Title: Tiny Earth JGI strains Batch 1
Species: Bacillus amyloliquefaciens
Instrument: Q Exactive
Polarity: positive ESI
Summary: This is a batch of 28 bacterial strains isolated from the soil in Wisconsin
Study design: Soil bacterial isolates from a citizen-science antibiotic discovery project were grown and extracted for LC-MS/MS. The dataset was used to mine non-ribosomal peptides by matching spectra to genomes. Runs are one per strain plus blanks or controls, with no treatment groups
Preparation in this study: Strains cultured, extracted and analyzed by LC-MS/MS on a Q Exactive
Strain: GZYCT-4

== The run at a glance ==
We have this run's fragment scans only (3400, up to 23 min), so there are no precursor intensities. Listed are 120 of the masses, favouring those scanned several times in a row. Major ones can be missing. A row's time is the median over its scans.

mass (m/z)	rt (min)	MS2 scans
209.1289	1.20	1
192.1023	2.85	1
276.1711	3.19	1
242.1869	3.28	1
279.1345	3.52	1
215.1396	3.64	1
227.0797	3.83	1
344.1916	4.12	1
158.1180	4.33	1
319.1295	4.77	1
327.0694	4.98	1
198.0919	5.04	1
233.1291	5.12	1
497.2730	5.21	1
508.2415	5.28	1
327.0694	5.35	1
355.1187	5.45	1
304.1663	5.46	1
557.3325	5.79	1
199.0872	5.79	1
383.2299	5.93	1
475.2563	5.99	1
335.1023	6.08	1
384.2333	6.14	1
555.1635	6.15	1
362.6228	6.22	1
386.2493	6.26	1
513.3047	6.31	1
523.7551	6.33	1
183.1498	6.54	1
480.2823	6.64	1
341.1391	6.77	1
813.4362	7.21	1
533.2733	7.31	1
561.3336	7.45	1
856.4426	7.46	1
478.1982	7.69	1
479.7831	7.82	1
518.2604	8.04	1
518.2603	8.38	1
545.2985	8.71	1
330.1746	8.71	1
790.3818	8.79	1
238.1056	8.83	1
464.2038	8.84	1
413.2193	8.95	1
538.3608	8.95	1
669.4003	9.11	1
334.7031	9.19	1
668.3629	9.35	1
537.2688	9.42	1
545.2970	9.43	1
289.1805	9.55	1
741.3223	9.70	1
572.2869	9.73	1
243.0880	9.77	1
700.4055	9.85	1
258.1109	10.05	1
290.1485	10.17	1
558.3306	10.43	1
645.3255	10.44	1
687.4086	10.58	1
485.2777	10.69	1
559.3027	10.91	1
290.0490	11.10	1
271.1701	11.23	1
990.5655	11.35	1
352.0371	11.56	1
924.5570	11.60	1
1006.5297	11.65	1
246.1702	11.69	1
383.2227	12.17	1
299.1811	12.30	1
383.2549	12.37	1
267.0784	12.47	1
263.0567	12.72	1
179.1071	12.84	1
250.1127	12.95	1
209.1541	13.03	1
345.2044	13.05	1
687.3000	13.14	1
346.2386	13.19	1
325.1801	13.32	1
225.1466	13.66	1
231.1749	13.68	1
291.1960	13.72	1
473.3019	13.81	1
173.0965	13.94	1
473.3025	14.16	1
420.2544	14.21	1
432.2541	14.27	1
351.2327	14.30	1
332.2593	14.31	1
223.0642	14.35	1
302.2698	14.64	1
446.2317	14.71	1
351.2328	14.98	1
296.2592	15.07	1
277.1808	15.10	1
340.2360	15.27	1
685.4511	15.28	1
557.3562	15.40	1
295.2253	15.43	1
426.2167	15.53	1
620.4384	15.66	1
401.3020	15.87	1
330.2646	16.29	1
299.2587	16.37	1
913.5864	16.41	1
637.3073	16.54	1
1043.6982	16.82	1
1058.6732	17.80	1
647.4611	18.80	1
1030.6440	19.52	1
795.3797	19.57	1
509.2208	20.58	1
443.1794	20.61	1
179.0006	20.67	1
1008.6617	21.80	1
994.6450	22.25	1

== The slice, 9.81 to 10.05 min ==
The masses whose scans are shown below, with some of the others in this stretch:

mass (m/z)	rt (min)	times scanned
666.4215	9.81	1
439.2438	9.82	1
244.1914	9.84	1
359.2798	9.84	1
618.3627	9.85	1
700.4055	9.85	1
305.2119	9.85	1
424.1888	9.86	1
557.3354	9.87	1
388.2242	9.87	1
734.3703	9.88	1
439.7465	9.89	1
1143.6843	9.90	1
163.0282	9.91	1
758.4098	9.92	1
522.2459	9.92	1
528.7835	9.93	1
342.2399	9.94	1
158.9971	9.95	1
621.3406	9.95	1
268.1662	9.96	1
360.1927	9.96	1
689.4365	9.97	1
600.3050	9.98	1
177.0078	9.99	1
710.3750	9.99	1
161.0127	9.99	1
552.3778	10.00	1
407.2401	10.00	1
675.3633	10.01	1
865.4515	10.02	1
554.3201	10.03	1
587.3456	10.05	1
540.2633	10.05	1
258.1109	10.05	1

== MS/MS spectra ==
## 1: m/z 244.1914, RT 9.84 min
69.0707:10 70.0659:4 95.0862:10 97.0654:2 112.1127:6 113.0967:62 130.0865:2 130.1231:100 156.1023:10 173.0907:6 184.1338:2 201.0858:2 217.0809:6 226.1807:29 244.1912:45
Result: Likely formula C13H25NO3 ([M+H]+, ion C13H26NO3+).
Assigned peaks: m/z 244.1912 precursor | m/z 226.1807 C13H24NO2+ loss of H2O | m/z 156.1023 C8H14NO2+ loss of C5H12O | m/z 130.1231 C7H16NO+ | m/z 113.0967 C7H13O+ | m/z 112.1127 C7H14N+ | m/z 95.0862 C7H11+ | m/z 69.0707 C5H9+
Structure candidates for C13H25NO3 [M+H]+, most likely first: 6-hydroxy-N-(6-oxoheptyl)hexanamide, CC(=O)CCCCCNC(=O)CCCCCO 50% | other 50%

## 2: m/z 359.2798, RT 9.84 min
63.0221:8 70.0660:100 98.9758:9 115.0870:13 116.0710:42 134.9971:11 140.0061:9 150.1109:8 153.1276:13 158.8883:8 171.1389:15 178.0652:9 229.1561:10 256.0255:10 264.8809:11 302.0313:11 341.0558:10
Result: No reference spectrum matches. No confident formula. Small ions: 171.1389 C10H19O2+, 153.1276 C10H17O+, 116.0710 C5H10NO2+, 115.0870 C5H11N2O+.

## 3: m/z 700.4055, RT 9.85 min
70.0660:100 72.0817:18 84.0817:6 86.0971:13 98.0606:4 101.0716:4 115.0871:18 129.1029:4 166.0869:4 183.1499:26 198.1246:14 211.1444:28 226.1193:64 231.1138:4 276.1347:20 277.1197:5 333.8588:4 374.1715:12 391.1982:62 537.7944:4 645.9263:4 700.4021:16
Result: Likely formula C35H53N7O8 ([M+H]+, ion C35H54N7O8+).
Assigned peaks: m/z 700.4021 precursor | m/z 391.1982 C19H27N4O5+ | m/z 277.1197 C14H17N2O4+ | m/z 276.1347 C14H18N3O3+ | m/z 226.1193 C10H16N3O3+ | m/z 211.1444 C11H19N2O2+ | m/z 198.1246 C9H16N3O2+ | m/z 183.1499 C10H19N2O+ | m/z 166.0869 C9H12NO2+ | m/z 129.1029 C6H13N2O+ | m/z 115.0871 C5H11N2O+ | m/z 101.0716 C4H9N2O+ | m/z 86.0971 C5H12N+ | m/z 84.0817 C5H10N+ | m/z 72.0817 C4H10N+ | m/z 70.0660 C4H8N+

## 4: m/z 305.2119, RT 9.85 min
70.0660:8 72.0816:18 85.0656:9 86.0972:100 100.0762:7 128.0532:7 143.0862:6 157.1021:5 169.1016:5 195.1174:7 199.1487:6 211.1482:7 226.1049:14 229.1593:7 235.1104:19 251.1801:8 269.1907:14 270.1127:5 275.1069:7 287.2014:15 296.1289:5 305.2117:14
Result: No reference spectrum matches. No confident formula. Mass differences fit H2O to 287.2014, 2 H2O to 269.1907. Small ions: 143.0862 C11H11+, 100.0762 C5H10NO+, 86.0972 C5H12N+, 85.0656 C5H9O+. Possible markers: 86.0972 (leucine or isoleucine immonium).

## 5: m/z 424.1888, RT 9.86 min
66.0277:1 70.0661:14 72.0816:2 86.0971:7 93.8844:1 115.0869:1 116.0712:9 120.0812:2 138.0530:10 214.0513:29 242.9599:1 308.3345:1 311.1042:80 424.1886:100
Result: Likely formula C18H31N3O5S ([M+Na]+, ion C18H31N3NaO5S+). Class: Carboxylic acids and derivatives.
Assigned peaks: m/z 424.1886 precursor | m/z 311.1042 C12H20N2NaO4S+ | m/z 138.0530 C5H9NNaO2+ | m/z 116.0712 C5H10NO2+ | m/z 86.0971 C5H12N+ | m/z 70.0661 C4H8N+

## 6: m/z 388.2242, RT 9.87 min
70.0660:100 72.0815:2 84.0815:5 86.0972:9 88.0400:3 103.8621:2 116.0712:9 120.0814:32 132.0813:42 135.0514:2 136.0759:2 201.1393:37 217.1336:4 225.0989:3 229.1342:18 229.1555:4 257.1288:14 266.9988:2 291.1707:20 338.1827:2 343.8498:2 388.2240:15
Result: Tentative composition C21H30N3O4+. Class: Carboxylic acids and derivatives.
Assigned peaks: m/z 388.2240 precursor | m/z 291.1707 C16H23N2O3+ loss of C5H7NO | m/z 257.1288 C15H17N2O2+ | m/z 229.1342 C14H17N2O+ | m/z 201.1393 C13H17N2+ | m/z 132.0813 C9H10N+ | m/z 120.0814 C8H10N+ | m/z 116.0712 C5H10NO2+ | m/z 86.0972 C5H12N+ | m/z 84.0815 C5H10N+ | m/z 70.0660 C4H8N+

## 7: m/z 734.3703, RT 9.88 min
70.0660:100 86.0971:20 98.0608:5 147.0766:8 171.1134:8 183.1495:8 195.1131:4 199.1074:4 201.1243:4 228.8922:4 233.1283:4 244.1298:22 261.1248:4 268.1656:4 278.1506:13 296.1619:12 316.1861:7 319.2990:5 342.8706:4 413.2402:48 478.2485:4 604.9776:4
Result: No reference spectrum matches. No confident formula. Small ions: 171.1134 C8H15N2O2+, 147.0766 C5H11N2O3+, 86.0971 C5H12N+. Possible markers: 86.0971 (leucine or isoleucine immonium).

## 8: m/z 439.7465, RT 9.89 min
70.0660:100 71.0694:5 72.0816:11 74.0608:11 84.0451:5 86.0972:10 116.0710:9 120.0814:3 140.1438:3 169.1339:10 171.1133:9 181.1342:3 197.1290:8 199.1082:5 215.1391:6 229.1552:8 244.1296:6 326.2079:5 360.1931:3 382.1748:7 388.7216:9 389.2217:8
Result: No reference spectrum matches. No confident formula. Small ions: 171.1133 C8H15N2O2+, 169.1339 C9H17N2O+, 116.0710 C5H10NO2+, 86.0972 C5H12N+, 84.0451 C4H6NO+.

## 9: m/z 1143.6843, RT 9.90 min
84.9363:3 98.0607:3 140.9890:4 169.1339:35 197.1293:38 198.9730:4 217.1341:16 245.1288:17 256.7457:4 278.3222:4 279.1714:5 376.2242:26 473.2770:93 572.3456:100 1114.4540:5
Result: The ion is C60H91N10O12+. Class: Polypeptides.
Assigned peaks: m/z 376.2242 C20H30N3O4+ | m/z 279.1714 C15H23N2O3+ | m/z 245.1288 C14H17N2O2+ | m/z 217.1341 C13H17N2O+ | m/z 197.1293 C10H17N2O2+ | m/z 169.1339 C9H17N2O+

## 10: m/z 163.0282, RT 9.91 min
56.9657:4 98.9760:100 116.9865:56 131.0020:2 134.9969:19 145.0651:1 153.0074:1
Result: Likely inorganic or metal-containing ion.

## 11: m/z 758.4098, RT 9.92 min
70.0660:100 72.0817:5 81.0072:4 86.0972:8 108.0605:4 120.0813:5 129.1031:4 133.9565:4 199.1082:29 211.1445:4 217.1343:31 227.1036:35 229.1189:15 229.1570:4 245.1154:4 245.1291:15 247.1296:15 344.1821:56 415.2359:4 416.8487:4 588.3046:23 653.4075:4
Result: Likely formula C37H55N7O10 ([M+H]+, ion C37H56N7O10+). Class: Carboxylic acids and derivatives.
Assigned peaks: m/z 588.3046 C29H42N5O8+ | m/z 415.2359 C22H31N4O4+ | m/z 344.1821 C15H26N3O6+ | m/z 247.1296 C10H19N2O5+ | m/z 245.1291 C14H17N2O2+ | m/z 245.1154 C11H13N6O+ | m/z 229.1189 C10H17N2O4+ | m/z 227.1036 C10H15N2O4+ | m/z 217.1343 C13H17N2O+ | m/z 199.1082 C9H15N2O3+ | m/z 129.1031 C6H13N2O+ | m/z 120.0813 C8H10N+ | m/z 86.0972 C5H12N+ | m/z 72.0817 C4H10N+ | m/z 70.0660 C4H8N+
Structure candidates for C37H55N7O10 [M+H]+, most likely first: CC(NC(=O)C(N)C(C)C)C(=O)N1CCCC1C(=O)NC(Cc1ccccc1)C(=O)N1CCCC1C(=O)NC(CCC(=O)O)C(=O)NC(C(=O)O)C(C)C (in silico) 19% | other 81%

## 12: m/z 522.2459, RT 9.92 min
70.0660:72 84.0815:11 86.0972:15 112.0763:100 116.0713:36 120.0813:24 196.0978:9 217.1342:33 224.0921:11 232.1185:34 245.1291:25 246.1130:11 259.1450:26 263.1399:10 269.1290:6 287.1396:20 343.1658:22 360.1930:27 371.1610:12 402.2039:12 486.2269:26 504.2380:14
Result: Likely formula C25H35N3O9 ([M+H]+, ion C25H36N3O9+).
Assigned peaks: m/z 486.2269 C25H32N3O7+ loss of 2 H2O | m/z 402.2039 C21H28N3O5+ | m/z 371.1610 C20H23N2O5+ | m/z 360.1930 C19H26N3O4+ | m/z 343.1658 C19H23N2O4+ | m/z 287.1396 C16H19N2O3+ | m/z 269.1290 C16H17N2O2+ | m/z 263.1399 C14H19N2O3+ | m/z 259.1450 C15H19N2O2+ | m/z 246.1130 C14H16NO3+ | m/z 245.1291 C14H17N2O2+ | m/z 232.1185 C10H18NO5+ | m/z 224.0921 C11H14NO4+ | m/z 217.1342 C13H17N2O+ | m/z 196.0978 C10H14NO3+ | m/z 120.0813 C8H10N+ | m/z 116.0713 C5H10NO2+ | m/z 112.0763 C6H10NO+ | m/z 86.0972 C5H12N+ | m/z 84.0815 C5H10N+ | m/z 70.0660 C4H8N+
Structure candidates for C25H35N3O9 [M+H]+, most likely first: O=C(CN1CCCC1C(=O)NC(Cc1ccccc1)C(=O)N1CCCC1C(=O)O)C(O)C(O)C(O)CO (in silico) 22% | other 78%

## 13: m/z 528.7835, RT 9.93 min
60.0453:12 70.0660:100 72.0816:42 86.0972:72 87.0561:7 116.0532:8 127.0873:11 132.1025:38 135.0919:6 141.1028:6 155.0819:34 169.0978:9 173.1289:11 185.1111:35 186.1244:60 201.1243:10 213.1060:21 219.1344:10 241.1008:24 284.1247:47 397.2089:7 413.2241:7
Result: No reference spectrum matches. No confident formula. Small ions: 173.1289 C8H17N2O2+, 169.0978 C8H13N2O2+, 155.0819 C7H11N2O2+, 141.1028 C7H13N2O+, 135.0919 C8H11N2+, 132.1025 C6H14NO2+, 127.0873 C6H11N2O+, 87.0561 C3H7N2O+, 86.0972 C5H12N+. Possible markers: 86.0972 (leucine or isoleucine immonium).

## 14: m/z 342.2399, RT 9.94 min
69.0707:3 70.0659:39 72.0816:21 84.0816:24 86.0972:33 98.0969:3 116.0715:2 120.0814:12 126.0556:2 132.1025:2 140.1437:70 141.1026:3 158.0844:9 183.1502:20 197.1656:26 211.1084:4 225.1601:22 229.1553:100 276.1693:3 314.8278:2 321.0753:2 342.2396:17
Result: Likely formula C17H31N3O4 ([M+H]+, ion C17H32N3O4+). Class: Carboxylic acids and derivatives.
Assigned peaks: m/z 342.2396 precursor | m/z 229.1553 C11H21N2O3+ | m/z 225.1601 C12H21N2O2+ | m/z 211.1084 C10H15N2O3+ | m/z 197.1656 C11H21N2O+ | m/z 183.1502 C10H19N2O+ | m/z 140.1437 C9H18N+ | m/z 120.0814 C8H10N+ | m/z 86.0972 C5H12N+ | m/z 84.0816 C5H10N+ | m/z 72.0816 C4H10N+ | m/z 70.0659 C4H8N+

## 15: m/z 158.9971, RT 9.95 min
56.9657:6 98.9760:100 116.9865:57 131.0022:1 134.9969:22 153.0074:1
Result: Likely inorganic or metal-containing ion.

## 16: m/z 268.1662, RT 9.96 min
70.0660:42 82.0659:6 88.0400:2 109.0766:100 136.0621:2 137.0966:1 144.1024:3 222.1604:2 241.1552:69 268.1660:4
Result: Likely formula C13H21N3O3 ([M+H]+, ion C13H22N3O3+). Class: Carboxylic acids and derivatives.
Assigned peaks: m/z 268.1660 precursor | m/z 241.1552 C12H21N2O3+ loss of HCN | m/z 109.0766 C6H9N2+ | m/z 82.0659 C5H8N+ | m/z 70.0660 C4H8N+
Structure candidates for C13H21N3O3 [M+H]+, most likely first: CC(C)CC(NC(=O)C1CCCN1CC#N)C(=O)O (in silico) 13% | other 87%

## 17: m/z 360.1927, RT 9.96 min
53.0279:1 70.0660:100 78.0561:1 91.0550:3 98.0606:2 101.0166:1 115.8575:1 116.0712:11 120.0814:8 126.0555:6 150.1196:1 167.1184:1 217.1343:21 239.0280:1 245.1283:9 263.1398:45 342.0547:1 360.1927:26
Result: [M+H]+ of C19H25N3O4; a weak lead is Pro-Pro-Phe, O=C(O)C(Cc1ccccc1)NC(=O)C1CCCN1C(=O)C1CCCN1 or something close to it. Class: Polypeptides.
Assigned peaks: m/z 360.1927 precursor | m/z 263.1398 C14H19N2O3+ loss of C5H7NO | m/z 217.1343 C13H17N2O+ | m/z 126.0555 C6H8NO2+ | m/z 120.0814 C8H10N+ | m/z 116.0712 C5H10NO2+ | m/z 70.0660 C4H8N+
Structure candidates for C19H25N3O4 [M+H]+, most likely first: Pro-Pro-Phe, O=C(O)C(Cc1ccccc1)NC(=O)C1CCCN1C(=O)C1CCCN1 35% | Pro-Phe-Pro, O=C(NC(Cc1ccccc1)C(=O)N1CCCC1C(=O)O)C1CCCN1 4% | other 61%

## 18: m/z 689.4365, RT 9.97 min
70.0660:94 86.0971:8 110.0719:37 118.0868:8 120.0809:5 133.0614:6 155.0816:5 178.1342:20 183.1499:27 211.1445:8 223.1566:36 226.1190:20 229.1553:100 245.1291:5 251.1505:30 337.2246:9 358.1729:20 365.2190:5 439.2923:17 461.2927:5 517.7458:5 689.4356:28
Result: Likely formula C34H56N8O7 ([M+H]+, ion C34H57N8O7+).
Assigned peaks: m/z 689.4356 precursor | m/z 461.2927 C27H41O6+ | m/z 439.2923 C22H39N4O5+ | m/z 365.2190 C18H29N4O4+ | m/z 358.1729 C14H24N5O6+ | m/z 337.2246 C17H29N4O3+ | m/z 245.1291 C14H17N2O2+ | m/z 229.1553 C11H21N2O3+ | m/z 226.1190 C10H16N3O3+ | m/z 223.1566 C11H19N4O+ | m/z 211.1445 C11H19N2O2+ | m/z 183.1499 C10H19N2O+ | m/z 178.1342 C10H16N3+ | m/z 155.0816 C7H11N2O2+ | m/z 133.0614 C4H9N2O3+ | m/z 120.0809 C8H10N+ | m/z 118.0868 C5H12NO2+ | m/z 110.0719 C5H8N3+ | m/z 86.0971 C5H12N+ | m/z 70.0660 C4H8N+

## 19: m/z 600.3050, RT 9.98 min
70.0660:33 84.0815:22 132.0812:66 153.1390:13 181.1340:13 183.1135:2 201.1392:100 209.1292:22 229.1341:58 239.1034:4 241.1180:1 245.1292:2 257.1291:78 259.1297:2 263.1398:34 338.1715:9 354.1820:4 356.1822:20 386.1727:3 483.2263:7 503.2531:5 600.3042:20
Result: Likely formula C30H41N5O8 ([M+H]+, ion C30H42N5O8+).
Assigned peaks: m/z 600.3042 precursor | m/z 503.2531 C25H35N4O7+ loss of C5H7NO | m/z 483.2263 C25H31N4O6+ | m/z 356.1822 C16H26N3O6+ | m/z 338.1715 C16H24N3O5+ | m/z 263.1398 C14H19N2O3+ | m/z 257.1291 C15H17N2O2+ | m/z 239.1034 C11H15N2O4+ | m/z 229.1341 C14H17N2O+ | m/z 209.1292 C11H17N2O2+ | m/z 201.1392 C13H17N2+ | m/z 181.1340 C10H17N2O+ | m/z 153.1390 C9H17N2+ | m/z 132.0812 C9H10N+ | m/z 84.0815 C5H10N+ | m/z 70.0660 C4H8N+

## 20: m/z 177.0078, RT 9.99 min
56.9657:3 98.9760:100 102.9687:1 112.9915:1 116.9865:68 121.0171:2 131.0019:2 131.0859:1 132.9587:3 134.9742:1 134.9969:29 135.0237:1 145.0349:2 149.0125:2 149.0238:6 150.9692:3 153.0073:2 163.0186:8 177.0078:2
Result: Likely calcium adduct ion: CaC4H9O5+.

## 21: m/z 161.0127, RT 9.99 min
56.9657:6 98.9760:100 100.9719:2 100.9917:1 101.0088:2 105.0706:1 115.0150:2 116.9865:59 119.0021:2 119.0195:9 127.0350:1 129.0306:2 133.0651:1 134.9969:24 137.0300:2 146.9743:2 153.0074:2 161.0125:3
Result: Likely magnesium adduct ion: MgC4H9O3S+.

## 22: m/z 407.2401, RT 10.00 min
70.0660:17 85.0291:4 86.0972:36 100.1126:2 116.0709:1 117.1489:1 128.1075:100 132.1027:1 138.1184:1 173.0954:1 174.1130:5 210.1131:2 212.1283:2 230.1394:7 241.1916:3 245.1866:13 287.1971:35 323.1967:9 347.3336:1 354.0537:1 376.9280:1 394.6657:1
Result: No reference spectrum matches. Formula candidates: C18H35N2O8+ 0.47. Mass differences fit C6H10O5 to 245.1866. Small ions: 174.1130 C8H16NO3+, 128.1075 C7H14NO+, 86.0972 C5H12N+. Possible markers: 86.0972 (leucine or isoleucine immonium).

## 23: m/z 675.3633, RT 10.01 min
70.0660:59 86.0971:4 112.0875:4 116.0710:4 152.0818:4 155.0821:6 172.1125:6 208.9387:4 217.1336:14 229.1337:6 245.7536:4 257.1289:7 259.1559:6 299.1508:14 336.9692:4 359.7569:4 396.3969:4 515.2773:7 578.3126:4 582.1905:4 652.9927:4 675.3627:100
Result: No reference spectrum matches. No confident formula. Small ions: 172.1125 C12H14N+, 155.0821 C7H11N2O2+, 116.0710 C5H10NO2+, 112.0875 C5H10N3+, 86.0971 C5H12N+.

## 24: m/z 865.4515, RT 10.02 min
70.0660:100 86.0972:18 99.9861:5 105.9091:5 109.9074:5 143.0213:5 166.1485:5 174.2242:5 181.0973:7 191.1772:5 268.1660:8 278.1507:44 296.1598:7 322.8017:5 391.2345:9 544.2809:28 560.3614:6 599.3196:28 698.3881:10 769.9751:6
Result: Tentative composition C40H65N8O11S+.
Assigned peaks: m/z 278.1507 C14H20N3O3+ | m/z 268.1660 C13H22N3O3+ | m/z 191.1772 C9H23N2O2+ | m/z 181.0973 C9H13N2O2+ | m/z 99.9861 C3H2NOS+ | m/z 86.0972 C5H12N+ | m/z 70.0660 C4H8N+

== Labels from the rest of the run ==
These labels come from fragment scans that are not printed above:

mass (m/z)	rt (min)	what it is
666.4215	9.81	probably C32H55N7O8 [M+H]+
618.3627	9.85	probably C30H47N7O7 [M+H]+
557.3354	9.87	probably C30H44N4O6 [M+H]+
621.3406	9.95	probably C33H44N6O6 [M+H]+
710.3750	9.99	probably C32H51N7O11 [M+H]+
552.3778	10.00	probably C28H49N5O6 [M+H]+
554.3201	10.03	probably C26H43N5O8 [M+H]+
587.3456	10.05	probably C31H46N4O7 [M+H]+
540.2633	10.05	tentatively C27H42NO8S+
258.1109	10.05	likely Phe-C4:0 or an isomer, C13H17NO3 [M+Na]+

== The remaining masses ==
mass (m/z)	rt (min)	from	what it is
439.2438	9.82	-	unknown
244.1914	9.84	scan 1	probably C13H25NO3 [M+H]+
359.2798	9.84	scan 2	unknown
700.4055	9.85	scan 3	probably C35H53N7O8 [M+H]+
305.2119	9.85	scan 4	unknown
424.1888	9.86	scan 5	probably C18H31N3O5S [M+Na]+
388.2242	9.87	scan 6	tentatively C21H30N3O4+
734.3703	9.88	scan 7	unknown
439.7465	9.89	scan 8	unknown
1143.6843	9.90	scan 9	C60H91N10O12+
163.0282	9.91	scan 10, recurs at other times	probably an inorganic or metal-containing ion (perhaps background, or a peak's tail)
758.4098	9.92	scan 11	probably C37H55N7O10 [M+H]+
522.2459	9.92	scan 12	probably C25H35N3O9 [M+H]+
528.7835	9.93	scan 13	unknown
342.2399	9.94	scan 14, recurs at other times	probably C17H31N3O4 [M+H]+ (perhaps background, or a peak's tail)
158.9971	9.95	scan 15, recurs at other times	probably an inorganic or metal-containing ion (perhaps background, or a peak's tail)
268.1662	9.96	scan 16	probably C13H21N3O3 [M+H]+
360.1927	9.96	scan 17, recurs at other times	tentatively Pro-Pro-Phe or an isomer, C19H25N3O4 [M+H]+ (perhaps background, or a peak's tail)
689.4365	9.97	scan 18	probably C34H56N8O7 [M+H]+
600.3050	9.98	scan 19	probably C30H41N5O8 [M+H]+
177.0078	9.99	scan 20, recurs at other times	probably a calcium adduct ion (perhaps background, or a peak's tail)
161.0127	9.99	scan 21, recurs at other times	probably a magnesium adduct ion (perhaps background, or a peak's tail)
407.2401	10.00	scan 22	unknown
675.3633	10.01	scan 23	unknown
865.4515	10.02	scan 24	tentatively C40H65N8O11S+